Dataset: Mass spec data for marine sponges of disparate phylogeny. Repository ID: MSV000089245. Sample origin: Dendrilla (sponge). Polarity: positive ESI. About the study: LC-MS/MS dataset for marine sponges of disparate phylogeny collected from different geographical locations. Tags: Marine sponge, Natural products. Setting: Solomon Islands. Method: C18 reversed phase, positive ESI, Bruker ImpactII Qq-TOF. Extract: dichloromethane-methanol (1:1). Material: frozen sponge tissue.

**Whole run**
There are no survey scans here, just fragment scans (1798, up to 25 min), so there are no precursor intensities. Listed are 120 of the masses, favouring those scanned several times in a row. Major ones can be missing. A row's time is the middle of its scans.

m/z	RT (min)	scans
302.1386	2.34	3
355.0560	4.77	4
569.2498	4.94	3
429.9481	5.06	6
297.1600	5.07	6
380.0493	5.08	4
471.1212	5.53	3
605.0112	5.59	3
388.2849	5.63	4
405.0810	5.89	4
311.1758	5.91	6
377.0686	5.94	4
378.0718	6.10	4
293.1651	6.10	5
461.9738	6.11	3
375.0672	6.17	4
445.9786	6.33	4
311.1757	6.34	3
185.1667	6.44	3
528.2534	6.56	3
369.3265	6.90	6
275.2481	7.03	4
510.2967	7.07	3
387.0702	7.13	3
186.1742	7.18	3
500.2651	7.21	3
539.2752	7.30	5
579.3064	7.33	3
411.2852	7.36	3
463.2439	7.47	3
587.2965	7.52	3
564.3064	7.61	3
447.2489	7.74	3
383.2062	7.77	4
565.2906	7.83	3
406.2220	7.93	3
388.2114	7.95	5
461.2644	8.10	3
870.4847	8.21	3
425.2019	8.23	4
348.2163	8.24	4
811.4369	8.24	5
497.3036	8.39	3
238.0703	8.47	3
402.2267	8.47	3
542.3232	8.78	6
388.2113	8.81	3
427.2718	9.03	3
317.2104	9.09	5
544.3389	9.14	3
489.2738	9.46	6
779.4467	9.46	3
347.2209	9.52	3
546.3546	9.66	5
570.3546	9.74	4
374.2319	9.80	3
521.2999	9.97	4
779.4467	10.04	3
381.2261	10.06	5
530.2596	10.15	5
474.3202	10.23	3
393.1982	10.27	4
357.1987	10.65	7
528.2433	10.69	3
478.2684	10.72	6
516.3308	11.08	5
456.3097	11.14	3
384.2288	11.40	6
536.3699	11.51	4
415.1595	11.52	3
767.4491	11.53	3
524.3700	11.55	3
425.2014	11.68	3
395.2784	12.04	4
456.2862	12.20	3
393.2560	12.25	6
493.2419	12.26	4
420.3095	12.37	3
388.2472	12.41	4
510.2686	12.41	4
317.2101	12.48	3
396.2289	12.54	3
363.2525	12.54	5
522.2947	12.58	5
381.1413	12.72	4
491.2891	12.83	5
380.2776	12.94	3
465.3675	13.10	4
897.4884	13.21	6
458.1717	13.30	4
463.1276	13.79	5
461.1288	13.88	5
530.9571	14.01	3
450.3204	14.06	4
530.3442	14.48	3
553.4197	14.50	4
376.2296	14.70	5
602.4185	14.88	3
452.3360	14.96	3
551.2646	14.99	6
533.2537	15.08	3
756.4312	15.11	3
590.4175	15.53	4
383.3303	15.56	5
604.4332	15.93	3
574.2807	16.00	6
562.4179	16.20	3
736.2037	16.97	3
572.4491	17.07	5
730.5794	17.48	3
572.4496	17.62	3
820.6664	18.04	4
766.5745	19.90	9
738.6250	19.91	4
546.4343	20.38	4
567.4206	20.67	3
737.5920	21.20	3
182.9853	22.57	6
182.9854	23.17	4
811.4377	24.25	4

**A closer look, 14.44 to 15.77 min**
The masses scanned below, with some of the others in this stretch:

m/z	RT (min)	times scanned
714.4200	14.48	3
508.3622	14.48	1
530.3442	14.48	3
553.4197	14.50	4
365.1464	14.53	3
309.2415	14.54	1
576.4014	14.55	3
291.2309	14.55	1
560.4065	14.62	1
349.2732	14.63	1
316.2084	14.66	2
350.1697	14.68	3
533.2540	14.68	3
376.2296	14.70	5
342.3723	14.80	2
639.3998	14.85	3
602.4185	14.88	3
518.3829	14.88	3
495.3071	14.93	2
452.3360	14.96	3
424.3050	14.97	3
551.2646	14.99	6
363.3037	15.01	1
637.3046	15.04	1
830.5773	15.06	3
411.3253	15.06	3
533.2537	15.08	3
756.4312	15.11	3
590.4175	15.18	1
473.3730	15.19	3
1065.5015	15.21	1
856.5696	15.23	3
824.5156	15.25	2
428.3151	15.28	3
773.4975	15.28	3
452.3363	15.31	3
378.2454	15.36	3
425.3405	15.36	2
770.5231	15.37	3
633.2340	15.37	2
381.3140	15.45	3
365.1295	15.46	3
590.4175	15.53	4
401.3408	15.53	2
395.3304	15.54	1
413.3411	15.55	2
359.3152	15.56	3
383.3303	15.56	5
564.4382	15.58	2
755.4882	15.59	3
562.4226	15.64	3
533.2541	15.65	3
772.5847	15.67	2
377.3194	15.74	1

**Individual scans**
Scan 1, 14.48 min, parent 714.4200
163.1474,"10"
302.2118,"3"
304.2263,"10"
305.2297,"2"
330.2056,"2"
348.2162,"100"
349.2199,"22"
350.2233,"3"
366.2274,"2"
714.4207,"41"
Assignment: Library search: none. Ranked ion formulas (unconfirmed): C40H60NO10+, score 0.57. Top candidate: [M+H]+ of C40H59NO10. Under C40H60NO10+: assigned ions: 348.2162 C20H30NO4+, 304.2263 C19H30NO2+, 163.1474 C12H19+.

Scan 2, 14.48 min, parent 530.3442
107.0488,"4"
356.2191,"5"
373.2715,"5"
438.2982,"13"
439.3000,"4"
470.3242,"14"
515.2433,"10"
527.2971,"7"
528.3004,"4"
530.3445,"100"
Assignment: C29H49NNaO6+; most likely C29H49NO6 as [M+Na]+. No structure assigned.
Fragment ions: 356.2191 C20H31NNaO3+ loss of C9H18O3; 107.0488 C7H7O+

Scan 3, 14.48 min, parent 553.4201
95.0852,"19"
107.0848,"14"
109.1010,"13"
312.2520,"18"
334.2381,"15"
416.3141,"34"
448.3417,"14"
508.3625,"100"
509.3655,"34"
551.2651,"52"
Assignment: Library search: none. No formula scored well. Precursor loses C2H7N to 508.3625. Fragments with one fitting formula: 109.1010 C8H13+, 107.0848 C8H11+, 95.0852 C7H11+.

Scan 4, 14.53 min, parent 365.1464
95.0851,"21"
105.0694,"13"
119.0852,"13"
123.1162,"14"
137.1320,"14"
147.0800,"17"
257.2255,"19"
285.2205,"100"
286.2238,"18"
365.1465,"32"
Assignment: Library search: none. No formula scored well. Fragments with one fitting formula: 137.1320 C10H17+, 123.1162 C9H15+, 119.0852 C9H11+, 105.0694 C8H9+, 95.0851 C7H11+.

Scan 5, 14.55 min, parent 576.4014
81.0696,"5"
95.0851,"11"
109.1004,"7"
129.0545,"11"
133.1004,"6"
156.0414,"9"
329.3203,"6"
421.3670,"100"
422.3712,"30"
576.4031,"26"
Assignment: Best ion formula, uncertain: C30H59NO7P+.
Fragment ions: 576.4031 C30H59NO7P+ precursor; 421.3670 C27H49O3+ loss of C3H10NO4P; 329.3203 C24H41+; 156.0414 C3H11NO4P+; 133.1004 C10H13+; 129.0545 C6H9O3+; 109.1004 C8H13+; 95.0851 C7H11+; 81.0696 C6H9+

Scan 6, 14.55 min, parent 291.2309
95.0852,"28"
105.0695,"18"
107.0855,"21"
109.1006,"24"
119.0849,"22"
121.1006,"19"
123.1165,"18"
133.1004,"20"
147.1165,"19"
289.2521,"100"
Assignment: Composition C19H31O2+; not identified further.
Fragment ions: 147.1165 C11H15+ loss of C8H16O2; 133.1004 C10H13+ loss of C9H18O2; 123.1165 C9H15+ loss of C10H16O2; 121.1006 C9H13+ loss of C10H18O2; 119.0849 C9H11+ loss of C10H20O2; 109.1006 C8H13+ loss of C11H18O2; 107.0855 C8H11+ loss of C11H20O2; 105.0695 C8H9+ loss of C11H22O2; 95.0852 C7H11+ loss of C12H20O2

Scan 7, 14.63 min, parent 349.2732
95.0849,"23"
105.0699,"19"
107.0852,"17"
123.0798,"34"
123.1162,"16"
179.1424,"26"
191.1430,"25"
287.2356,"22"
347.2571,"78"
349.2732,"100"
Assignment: C22H37O3+; most likely C22H36O3 as [M+H]+. No structure assigned.
Fragment ions: 349.2732 C22H37O3+ precursor; 287.2356 C20H31O+ loss of C2H6O2; 191.1430 C13H19O+ loss of C9H18O2; 179.1424 C12H19O+ loss of C10H18O2; 123.1162 C9H15+; 123.0798 C8H11O+; 107.0852 C8H11+; 105.0699 C8H9+; 95.0849 C7H11+

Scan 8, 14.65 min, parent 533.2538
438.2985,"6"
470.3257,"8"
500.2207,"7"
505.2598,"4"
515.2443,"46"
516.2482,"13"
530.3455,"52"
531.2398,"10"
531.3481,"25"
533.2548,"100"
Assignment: Best ion formula, uncertain: C33H33N4O3+. This scan alone may not settle the call.

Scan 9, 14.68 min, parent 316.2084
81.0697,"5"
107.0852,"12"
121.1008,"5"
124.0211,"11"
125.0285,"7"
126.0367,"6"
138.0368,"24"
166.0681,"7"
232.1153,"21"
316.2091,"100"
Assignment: Best ion formula, uncertain: C20H30NS+.
Fragment ions: 316.2091 C20H30NS+ precursor; 232.1153 C14H18NS+ loss of C6H12; 166.0681 C9H12NS+ loss of C11H18; 138.0368 C7H8NS+ loss of C13H22; 126.0367 C6H8NS+ loss of C14H22; 125.0285 C6H7NS+•; 124.0211 C6H6NS+ loss of C14H24; 121.1008 C9H13+ loss of C11H17NS; 107.0852 C8H11+; 81.0697 C6H9+

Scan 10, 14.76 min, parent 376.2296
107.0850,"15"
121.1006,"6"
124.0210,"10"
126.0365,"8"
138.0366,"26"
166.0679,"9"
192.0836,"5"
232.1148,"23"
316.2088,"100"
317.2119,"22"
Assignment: C22H34NO2S+; most likely C22H33NO2S as [M+H]+. No structure assigned.
Fragment ions: 316.2088 C20H30NS+ loss of C2H4O2; 232.1148 C14H18NS+ loss of C8H16O2; 192.0836 C11H14NS+ loss of C11H20O2; 166.0679 C9H12NS+; 138.0366 C7H8NS+; 126.0365 C6H8NS+; 124.0210 C6H6NS+; 121.1006 C9H13+; 107.0850 C8H11+

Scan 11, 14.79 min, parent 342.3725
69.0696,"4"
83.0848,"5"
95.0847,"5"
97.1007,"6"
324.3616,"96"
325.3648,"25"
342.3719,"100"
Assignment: Composition C22H48NO+; not identified further.
Ranked candidates for C22H47NO [M+H]+: 1-aminodocosan-2-ol, CCCCCCCCCCCCCCCCCCCCC(O)CN, p=0.12; other, p=0.88
Fragment ions: 342.3719 C22H48NO+ precursor; 324.3616 C22H46N+ loss of H2O; 97.1007 C7H13+; 95.0847 C7H11+; 83.0848 C6H11+; 69.0696 C5H9+

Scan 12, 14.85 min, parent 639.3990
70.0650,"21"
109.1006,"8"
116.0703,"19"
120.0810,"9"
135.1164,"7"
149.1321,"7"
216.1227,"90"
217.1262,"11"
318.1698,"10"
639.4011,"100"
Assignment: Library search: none. No formula scored well. Fragments with one fitting formula: 149.1321 C11H17+, 135.1164 C10H15+, 120.0810 C8H10N+, 116.0703 C5H10NO2+, 109.1006 C8H13+, 70.0650 C4H8N+.

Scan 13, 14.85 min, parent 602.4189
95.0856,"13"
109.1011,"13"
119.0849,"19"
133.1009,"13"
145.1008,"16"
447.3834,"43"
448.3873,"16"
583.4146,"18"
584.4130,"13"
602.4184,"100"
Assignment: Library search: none. No formula scored well. Fragments with one fitting formula: 145.1008 C11H13+, 133.1009 C10H13+, 119.0849 C9H11+, 109.1011 C8H13+, 95.0856 C7H11+.

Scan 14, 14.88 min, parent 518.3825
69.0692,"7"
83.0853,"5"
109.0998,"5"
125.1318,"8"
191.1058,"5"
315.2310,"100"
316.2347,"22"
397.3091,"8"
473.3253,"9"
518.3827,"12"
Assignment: Best ion formula, uncertain: C31H52NO5+.
Fragment ions: 518.3827 C31H52NO5+ precursor; 473.3253 C29H45O5+ loss of C2H7N; 397.3091 C27H41O2+ loss of C4H11NO3; 315.2310 C21H31O2+; 191.1058 C12H15O2+; 125.1318 C9H17+; 109.0998 C8H13+; 83.0853 C6H11+; 69.0692 C5H9+

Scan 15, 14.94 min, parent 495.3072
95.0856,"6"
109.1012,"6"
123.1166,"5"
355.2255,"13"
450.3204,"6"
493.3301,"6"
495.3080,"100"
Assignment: Best ion formula, uncertain: C29H44NaO5+. This scan alone may not settle the call.
Fragment ions: 495.3080 C29H44NaO5+ precursor; 355.2255 C23H31O3+ loss of C6H13NaO2; 123.1166 C9H15+; 109.1012 C8H13+; 95.0856 C7H11+

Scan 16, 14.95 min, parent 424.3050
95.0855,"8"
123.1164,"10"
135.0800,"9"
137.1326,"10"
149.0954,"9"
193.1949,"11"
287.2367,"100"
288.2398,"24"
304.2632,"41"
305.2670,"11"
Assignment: Composition C24H42NO5+; not identified further. Likely class: Prenol lipids.
Fragment ions: 304.2632 C20H34NO+ loss of C4H8O4; 287.2367 C20H31O+ loss of C4H11NO4; 193.1949 C14H25+; 149.0954 C10H13O+; 137.1326 C10H17+; 135.0800 C9H11O+; 123.1164 C9H15+; 95.0855 C7H11+

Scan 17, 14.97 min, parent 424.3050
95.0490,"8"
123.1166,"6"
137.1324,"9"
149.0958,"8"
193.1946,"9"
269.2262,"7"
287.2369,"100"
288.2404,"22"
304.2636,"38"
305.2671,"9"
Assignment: Composition C24H42NO5+; not identified further. Likely class: Prenol lipids.
Fragment ions: 304.2636 C20H34NO+ loss of C4H8O4; 287.2369 C20H31O+ loss of C4H11NO4; 193.1946 C14H25+; 149.0958 C10H13O+; 137.1324 C10H17+; 123.1166 C9H15+; 95.0490 C6H7O+

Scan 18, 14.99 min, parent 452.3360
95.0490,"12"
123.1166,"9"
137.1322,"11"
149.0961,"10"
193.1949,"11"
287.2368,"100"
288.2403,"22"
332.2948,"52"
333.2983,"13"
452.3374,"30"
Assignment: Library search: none. Ranked ion formulas (unconfirmed): C26H46NO5+, score 0.86. Under C26H46NO5+: fragment formulas: 332.2948 C22H38NO+, 287.2368 C20H31O+, 193.1949 C14H25+, 149.0961 C10H13O+, 137.1322 C10H17+, 123.1166 C9H15+, 95.0490 C6H7O+.

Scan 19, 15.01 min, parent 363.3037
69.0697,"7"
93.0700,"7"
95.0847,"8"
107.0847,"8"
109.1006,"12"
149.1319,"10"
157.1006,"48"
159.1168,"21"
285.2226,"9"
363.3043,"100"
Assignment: Best ion formula, uncertain: C27H39+. This scan alone may not settle the call.
Ranked candidates for C27H42O2 [M+H-2H2O]+: CC(C)=CCCC(C)C1CCC2C3=CC=C4CC(O)CC(O)C4(C)C3CCC21C, p=0.15; CC(C)=CCCC(C)C1CCC2C(C=CC3=C(C)C(O)CC(O)C3)=CCCC21C, p=0.05; other, p=0.80
Fragment ions: 363.3043 C27H39+ precursor; 159.1168 C12H15+; 157.1006 C12H13+; 149.1319 C11H17+; 109.1006 C8H13+; 107.0847 C8H11+; 95.0847 C7H11+; 93.0700 C7H9+; 69.0697 C5H9+

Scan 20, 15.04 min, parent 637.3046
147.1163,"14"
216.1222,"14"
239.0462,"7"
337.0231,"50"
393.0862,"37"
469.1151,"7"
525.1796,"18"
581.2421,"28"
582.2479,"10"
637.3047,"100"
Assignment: Best ion formula, uncertain: C33H51O8P2+.
Ranked candidates for C33H50O8P2 [M+H]+: CC(C)(C)c1ccc(OP2(=O)OCC3(CO2)COP(=O)(Oc2ccc(C(C)(C)C)cc2C(C)(C)C)OC3)c(C(C)(C)C)c1, p=0.47; other, p=0.53
Fragment ions: 637.3047 C33H51O8P2+ precursor; 581.2421 C29H43O8P2+ loss of C4H8; 525.1796 C25H35O8P2+ loss of C8H16; 469.1151 C21H27O8P2+ loss of C12H24; 393.0862 C15H23O8P2+; 337.0231 C11H15O8P2+; 239.0462 C11H12O4P+; 147.1163 C11H15+

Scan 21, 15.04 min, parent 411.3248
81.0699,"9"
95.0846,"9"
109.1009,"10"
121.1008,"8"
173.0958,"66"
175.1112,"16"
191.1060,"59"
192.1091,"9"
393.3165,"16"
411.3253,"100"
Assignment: Composition C28H43O2+; not identified further. Likely class: Steroids and steroid derivatives.
Fragment ions: 411.3253 C28H43O2+ precursor; 191.1060 C12H15O2+; 175.1112 C12H15O+; 173.0958 C12H13O+; 121.1008 C9H13+; 109.1009 C8H13+; 95.0846 C7H11+; 81.0699 C6H9+

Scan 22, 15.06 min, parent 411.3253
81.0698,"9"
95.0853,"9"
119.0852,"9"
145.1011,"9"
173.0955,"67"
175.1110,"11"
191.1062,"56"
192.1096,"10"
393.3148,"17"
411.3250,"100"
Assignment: Composition C28H43O2+; not identified further.
Fragment ions: 411.3250 C28H43O2+ precursor; 393.3148 C28H41O+ loss of H2O; 191.1062 C12H15O2+; 175.1110 C12H15O+; 173.0955 C12H13O+; 145.1011 C11H13+; 119.0852 C9H11+; 95.0853 C7H11+; 81.0698 C6H9+

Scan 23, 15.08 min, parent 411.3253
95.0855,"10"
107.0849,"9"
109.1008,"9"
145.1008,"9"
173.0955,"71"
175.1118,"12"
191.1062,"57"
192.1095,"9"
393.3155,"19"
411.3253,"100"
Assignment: Composition C28H43O2+; not identified further. Likely class: Steroids and steroid derivatives.
Fragment ions: 411.3253 C28H43O2+ precursor; 393.3155 C28H41O+ loss of H2O; 191.1062 C12H15O2+; 175.1118 C12H15O+; 173.0955 C12H13O+; 145.1008 C11H13+; 109.1008 C8H13+; 107.0849 C8H11+; 95.0855 C7H11+

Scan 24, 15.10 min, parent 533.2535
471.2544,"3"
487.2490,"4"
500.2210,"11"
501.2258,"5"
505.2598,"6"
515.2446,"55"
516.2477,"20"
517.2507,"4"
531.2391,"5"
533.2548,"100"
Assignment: Best ion formula, uncertain: C33H33N4O3+.
Fragment ions: 533.2548 C33H33N4O3+ precursor; 515.2446 C33H31N4O2+ loss of H2O; 505.2598 C32H33N4O2+ loss of CO; 500.2210 C32H28N4O2+•; 487.2490 C32H31N4O+ loss of CH2O2; 471.2544 C32H31N4+ loss of CH2O3

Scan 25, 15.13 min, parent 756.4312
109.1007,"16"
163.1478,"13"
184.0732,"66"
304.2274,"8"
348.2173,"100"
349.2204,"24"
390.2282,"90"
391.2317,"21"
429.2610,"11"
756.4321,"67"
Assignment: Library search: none. Ranked ion formulas (unconfirmed): C42H62NO11+, score 0.42. Fragments with one fitting formula: 163.1478 C12H19+, 109.1007 C8H13+.

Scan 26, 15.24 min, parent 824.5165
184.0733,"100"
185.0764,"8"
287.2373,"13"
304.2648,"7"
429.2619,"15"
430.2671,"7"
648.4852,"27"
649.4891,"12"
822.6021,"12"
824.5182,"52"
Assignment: Fragments are those of a phosphatidylcholine. Mass fits PC 40:11, C48H74NO8P, as [M+H]+. Only the total of carbons and double bonds is known.
Fragment ions: 824.5182 C48H75NO8P+ precursor; 287.2373 C20H31O+; 184.0733 C5H15NO4P+

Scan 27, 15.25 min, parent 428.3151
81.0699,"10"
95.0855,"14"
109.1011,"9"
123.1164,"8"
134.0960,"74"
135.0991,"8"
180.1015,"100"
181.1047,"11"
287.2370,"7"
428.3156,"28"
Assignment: C27H42NO3+; most likely C27H41NO3 as [M+H]+. No structure assigned. Likely class: Macrolide lactams.
Ranked candidates for C27H41NO3 [M+H]+: C=CCCCC1CC(C)CCC(C)CC(C)C(=O)N(C)C(Cc2ccccc2)C(=O)O1, p=0.16; other, p=0.84
Fragment ions: 428.3156 C27H42NO3+ precursor; 287.2370 C20H31O+ loss of C7H11NO2; 180.1015 C10H14NO2+; 134.0960 C9H12N+; 123.1164 C9H15+; 109.1011 C8H13+; 95.0855 C7H11+; 81.0699 C6H9+

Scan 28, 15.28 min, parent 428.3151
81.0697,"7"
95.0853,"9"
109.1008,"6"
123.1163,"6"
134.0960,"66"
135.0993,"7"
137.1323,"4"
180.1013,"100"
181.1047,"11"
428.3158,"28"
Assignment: C27H42NO3+; most likely C27H41NO3 as [M+H]+. No structure assigned. Likely class: Macrolide lactams.
Ranked candidates for C27H41NO3 [M+H]+: C=CCCCC1CC(C)CCC(C)CC(C)C(=O)N(C)C(Cc2ccccc2)C(=O)O1, p=0.17; other, p=0.83
Fragment ions: 428.3158 C27H42NO3+ precursor; 180.1013 C10H14NO2+; 134.0960 C9H12N+; 123.1163 C9H15+; 109.1008 C8H13+; 95.0853 C7H11+; 81.0697 C6H9+

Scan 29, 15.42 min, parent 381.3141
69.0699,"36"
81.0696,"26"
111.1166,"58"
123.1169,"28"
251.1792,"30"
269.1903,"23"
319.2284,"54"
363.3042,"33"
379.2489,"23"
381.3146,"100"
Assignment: Composition C27H41O+; not identified further. Likely class: Steroids and steroid derivatives.
Fragment ions: 381.3146 C27H41O+ precursor; 363.3042 C27H39+ loss of H2O; 269.1903 C19H25O+ loss of C8H16; 251.1792 C19H23+ loss of C8H18O; 123.1169 C9H15+; 111.1166 C8H15+; 81.0696 C6H9+; 69.0699 C5H9+

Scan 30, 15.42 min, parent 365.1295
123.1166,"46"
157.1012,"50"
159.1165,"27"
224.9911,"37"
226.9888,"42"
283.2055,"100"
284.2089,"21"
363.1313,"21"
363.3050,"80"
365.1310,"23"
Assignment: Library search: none. No formula scored well. Fragments with one fitting formula: 159.1165 C12H15+, 157.1012 C12H13+, 123.1166 C9H15+.

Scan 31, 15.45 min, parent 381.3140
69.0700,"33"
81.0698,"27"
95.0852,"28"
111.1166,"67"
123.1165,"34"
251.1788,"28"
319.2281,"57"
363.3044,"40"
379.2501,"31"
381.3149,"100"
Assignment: Composition C27H41O+; not identified further. Likely class: Steroids and steroid derivatives.
Fragment ions: 381.3149 C27H41O+ precursor; 363.3044 C27H39+ loss of H2O; 251.1788 C19H23+ loss of C8H18O; 123.1165 C9H15+; 111.1166 C8H15+; 95.0852 C7H11+; 81.0698 C6H9+; 69.0700 C5H9+

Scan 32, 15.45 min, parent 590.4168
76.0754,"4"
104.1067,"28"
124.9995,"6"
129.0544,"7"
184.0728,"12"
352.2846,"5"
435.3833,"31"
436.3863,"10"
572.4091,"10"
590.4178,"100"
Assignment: lysophosphatidylcholine; LPC 23:2; C31H60NO7P; [M+H]+. Double-bond position and branching are not determined.
Fragment ions: 590.4178 C31H61NO7P+ precursor; 435.3833 C28H51O3+ loss of C3H10NO4P; 352.2846 C21H38NO3+; 184.0728 C5H15NO4P+; 129.0544 C6H9O3+; 124.9995 C2H6O4P+; 104.1067 C5H14NO+; 76.0754 C3H10NO+

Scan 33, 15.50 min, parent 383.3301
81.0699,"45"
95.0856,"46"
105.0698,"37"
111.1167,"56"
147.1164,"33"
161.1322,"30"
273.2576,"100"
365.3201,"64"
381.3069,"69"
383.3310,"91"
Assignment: Composition C27H43O+; not identified further. Likely class: Steroids and steroid derivatives.
Fragment ions: 383.3310 C27H43O+ precursor; 365.3201 C27H41+ loss of H2O; 273.2576 C20H33+ loss of C7H10O; 161.1322 C12H17+; 147.1164 C11H15+; 111.1167 C8H15+; 105.0698 C8H9+; 95.0856 C7H11+; 81.0699 C6H9+

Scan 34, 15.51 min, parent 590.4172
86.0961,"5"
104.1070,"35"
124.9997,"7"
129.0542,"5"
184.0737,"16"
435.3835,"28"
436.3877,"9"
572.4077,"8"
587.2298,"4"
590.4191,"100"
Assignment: Lipid: LPC 23:2 (C31H60NO7P, [M+H]+). The chain is known only by its carbons and double bonds.
Fragment ions: 590.4191 C31H61NO7P+ precursor; 572.4077 C31H59NO6P+ loss of H2O; 435.3835 C28H51O3+ loss of C3H10NO4P; 184.0737 C5H15NO4P+; 129.0542 C6H9O3+; 124.9997 C2H6O4P+; 104.1070 C5H14NO+; 86.0961 C5H12N+

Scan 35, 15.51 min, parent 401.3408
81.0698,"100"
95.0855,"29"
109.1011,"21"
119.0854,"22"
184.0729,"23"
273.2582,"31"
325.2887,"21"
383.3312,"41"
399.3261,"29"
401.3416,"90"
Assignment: C27H45O2+; most likely C27H44O2 as [M+H]+. No structure assigned.
Ranked candidates for C27H44O2 [M+H]+: 7-Oxocholesterol, CC(C)CCCC(C)C1CCC2C3C(=O)C=C4CC(O)CCC4(C)C3CCC12C, p=0.25; CC(C)CCCC(C)C1C(=O)C=C2C3CCC4C(CO)CCC4(C)C3CCC21C, p=0.10; alfacalcidol, C=C1C(=CC=C2CCCC3(C)C2CCC3C(C)CCCC(C)C)CC(O)CC1O, p=0.08; cholesta-5,7-dien-3beta,25-diol, CC(CCCC(C)(C)O)C1CCC2C3=CC=C4CC(O)CCC4(C)C3CCC21C, p=0.08; other, p=0.49
Fragment ions: 401.3416 C27H45O2+ precursor; 383.3312 C27H43O+ loss of H2O; 325.2887 C24H37+ loss of C3H8O2; 273.2582 C20H33+ loss of C7H12O2; 119.0854 C9H11+; 109.1011 C8H13+; 95.0855 C7H11+; 81.0698 C6H9+

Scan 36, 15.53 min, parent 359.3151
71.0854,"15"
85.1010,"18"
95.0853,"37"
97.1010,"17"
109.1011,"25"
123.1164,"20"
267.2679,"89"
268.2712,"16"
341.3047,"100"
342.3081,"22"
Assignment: [M+H]+ of C21H42O4. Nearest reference: MG 18:0; the fit is partial. The spectrum gives chain length, not branching or attachment site. Belongs to monoacylglycerol.
Fragment ions: 341.3047 C21H41O3+ loss of H2O; 267.2679 C18H35O+ loss of C3H8O3; 123.1164 C9H15+; 109.1011 C8H13+; 97.1010 C7H13+; 95.0853 C7H11+; 85.1010 C6H13+; 71.0854 C5H11+

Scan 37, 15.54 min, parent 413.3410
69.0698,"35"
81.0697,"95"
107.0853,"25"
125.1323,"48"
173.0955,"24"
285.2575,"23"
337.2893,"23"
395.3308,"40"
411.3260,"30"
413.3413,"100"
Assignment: C28H45O2+; most likely C28H44O2 as [M+H]+. No structure assigned.
Ranked candidates for C28H44O2 [M+H]+: 1alpha-hydroxyvitamin D2, C=C1C(=CC=C2CCCC3(C)C2CCC3C(C)C=CC(C)C(C)C)CC(O)CC1O, p=0.17; other, p=0.83
Fragment ions: 413.3413 C28H45O2+ precursor; 395.3308 C28H43O+ loss of H2O; 337.2893 C25H37+ loss of C3H8O2; 285.2575 C21H33+ loss of C7H12O2; 173.0955 C12H13O+; 125.1323 C9H17+; 107.0853 C8H11+; 81.0697 C6H9+; 69.0698 C5H9+

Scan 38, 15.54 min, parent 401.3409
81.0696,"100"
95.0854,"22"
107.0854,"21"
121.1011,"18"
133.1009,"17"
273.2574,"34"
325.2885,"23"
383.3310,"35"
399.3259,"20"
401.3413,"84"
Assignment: C27H45O2+; most likely C27H44O2 as [M+H]+. No structure assigned.
Fragment ions: 401.3413 C27H45O2+ precursor; 383.3310 C27H43O+ loss of H2O; 325.2885 C24H37+ loss of C3H8O2; 273.2574 C20H33+ loss of C7H12O2; 133.1009 C10H13+; 121.1011 C9H13+; 107.0854 C8H11+; 95.0854 C7H11+; 81.0696 C6H9+

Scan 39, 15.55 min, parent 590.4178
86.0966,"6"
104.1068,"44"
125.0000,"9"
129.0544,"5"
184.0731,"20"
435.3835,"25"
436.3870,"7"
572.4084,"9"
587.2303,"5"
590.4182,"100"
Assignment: [M+H]+ of LPC 23:2, C31H60NO7P (rule-based lipid annotation).
Fragment ions: 590.4182 C31H61NO7P+ precursor; 572.4084 C31H59NO6P+ loss of H2O; 435.3835 C28H51O3+ loss of C3H10NO4P; 184.0731 C5H15NO4P+; 129.0544 C6H9O3+; 125.0000 C2H6O4P+; 104.1068 C5H14NO+; 86.0966 C5H12N+

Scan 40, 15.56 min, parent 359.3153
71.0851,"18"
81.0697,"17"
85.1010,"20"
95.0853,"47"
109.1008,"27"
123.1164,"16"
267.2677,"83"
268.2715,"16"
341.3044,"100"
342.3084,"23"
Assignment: C21H42O4, [M+H]+: MG 18:0 or an isomer (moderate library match). Belongs to monoacylglycerol.
Fragment ions: 341.3044 C21H41O3+ loss of H2O; 267.2677 C18H35O+ loss of C3H8O3; 123.1164 C9H15+; 109.1008 C8H13+; 95.0853 C7H11+; 85.1010 C6H13+; 81.0697 C6H9+; 71.0851 C5H11+

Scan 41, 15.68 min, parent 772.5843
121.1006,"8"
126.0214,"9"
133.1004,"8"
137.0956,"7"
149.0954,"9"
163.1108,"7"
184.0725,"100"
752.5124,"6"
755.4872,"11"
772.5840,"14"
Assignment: Composition C43H83NO8P+; not identified further.
Fragment ions: 772.5840 C43H83NO8P+ precursor; 184.0725 C5H15NO4P+; 163.1108 C11H15O+; 149.0954 C10H13O+; 137.0956 C9H13O+; 133.1004 C10H13+; 121.1006 C9H13+

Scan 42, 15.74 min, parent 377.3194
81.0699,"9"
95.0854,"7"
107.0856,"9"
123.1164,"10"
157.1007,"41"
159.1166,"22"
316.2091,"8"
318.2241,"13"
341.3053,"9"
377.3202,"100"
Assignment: Composition C28H41+; not identified further.
Fragment ions: 377.3202 C28H41+ precursor; 159.1166 C12H15+; 157.1007 C12H13+; 123.1164 C9H15+; 107.0856 C8H11+; 95.0854 C7H11+; 81.0699 C6H9+

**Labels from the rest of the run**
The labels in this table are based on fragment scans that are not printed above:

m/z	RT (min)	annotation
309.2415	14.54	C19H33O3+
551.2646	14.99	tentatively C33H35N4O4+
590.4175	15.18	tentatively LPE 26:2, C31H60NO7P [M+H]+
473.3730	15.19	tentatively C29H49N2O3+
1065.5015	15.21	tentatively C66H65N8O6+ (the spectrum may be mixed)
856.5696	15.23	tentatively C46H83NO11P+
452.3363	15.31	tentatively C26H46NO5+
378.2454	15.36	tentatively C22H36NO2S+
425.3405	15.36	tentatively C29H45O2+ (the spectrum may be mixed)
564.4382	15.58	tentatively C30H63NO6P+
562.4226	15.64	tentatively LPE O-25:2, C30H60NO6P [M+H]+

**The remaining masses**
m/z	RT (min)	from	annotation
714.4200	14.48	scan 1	unlabelled
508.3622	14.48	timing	probably [M+H]+ of the molecule that gives 530.3442 (C29H49NO6)
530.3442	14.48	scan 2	probably C29H49NO6 [M+Na]+
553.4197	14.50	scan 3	unlabelled
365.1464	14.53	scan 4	unlabelled
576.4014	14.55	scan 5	tentatively C30H59NO7P+
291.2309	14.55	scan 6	C19H31O2+
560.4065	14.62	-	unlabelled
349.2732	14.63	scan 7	probably C22H36O3 [M+H]+
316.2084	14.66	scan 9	tentatively C20H30NS+
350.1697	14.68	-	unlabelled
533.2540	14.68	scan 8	tentatively C33H33N4O3+
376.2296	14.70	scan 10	probably C22H33NO2S [M+H]+
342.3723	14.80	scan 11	C22H48NO+
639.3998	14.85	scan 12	unlabelled
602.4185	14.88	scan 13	unlabelled
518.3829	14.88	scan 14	tentatively C31H52NO5+
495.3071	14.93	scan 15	tentatively C29H44NaO5+
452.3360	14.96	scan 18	unlabelled
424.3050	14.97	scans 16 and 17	C24H42NO5+
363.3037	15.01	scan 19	tentatively C27H39+
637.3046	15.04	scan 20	tentatively C33H51O8P2+
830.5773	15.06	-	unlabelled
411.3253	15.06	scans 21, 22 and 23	C28H43O2+
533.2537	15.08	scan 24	tentatively C33H33N4O3+
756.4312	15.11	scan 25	unlabelled
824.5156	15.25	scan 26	PC 40:11, C48H74NO8P [M+H]+
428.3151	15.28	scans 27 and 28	probably C27H41NO3 [M+H]+
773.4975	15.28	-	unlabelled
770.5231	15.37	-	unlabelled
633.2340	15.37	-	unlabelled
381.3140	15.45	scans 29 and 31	C27H41O+
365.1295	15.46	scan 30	unlabelled
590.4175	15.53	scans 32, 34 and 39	LPC 23:2, C31H60NO7P [M+H]+
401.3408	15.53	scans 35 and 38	probably C27H44O2 [M+H]+
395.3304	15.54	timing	probably [M+H-H2O]+ of the molecule that gives 413.3411 (C28H44O2)
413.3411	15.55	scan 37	probably C28H44O2 [M+H]+
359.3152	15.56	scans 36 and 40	tentatively MG 18:0 or an isomer, C21H42O4 [M+H]+
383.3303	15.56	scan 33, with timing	probably [M+H-H2O]+ of the molecule that gives 401.3408 (C27H44O2)
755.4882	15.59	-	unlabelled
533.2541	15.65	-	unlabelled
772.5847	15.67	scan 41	C43H83NO8P+
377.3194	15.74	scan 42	C28H41+

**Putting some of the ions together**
- At 14.48 min, 2 masses probably come from one molecule, C29H49NO6: 530.3442 [M+Na]+ and 508.3622 [M+H]+.
- At 15.53 min, 2 masses probably come from one molecule, C27H44O2: 401.3408 [M+H]+ and 383.3303 [M+H-H2O]+.
- At 15.55 min, 2 masses probably come from one molecule, C28H44O2: 413.3411 [M+H]+ and 395.3304 [M+H-H2O]+.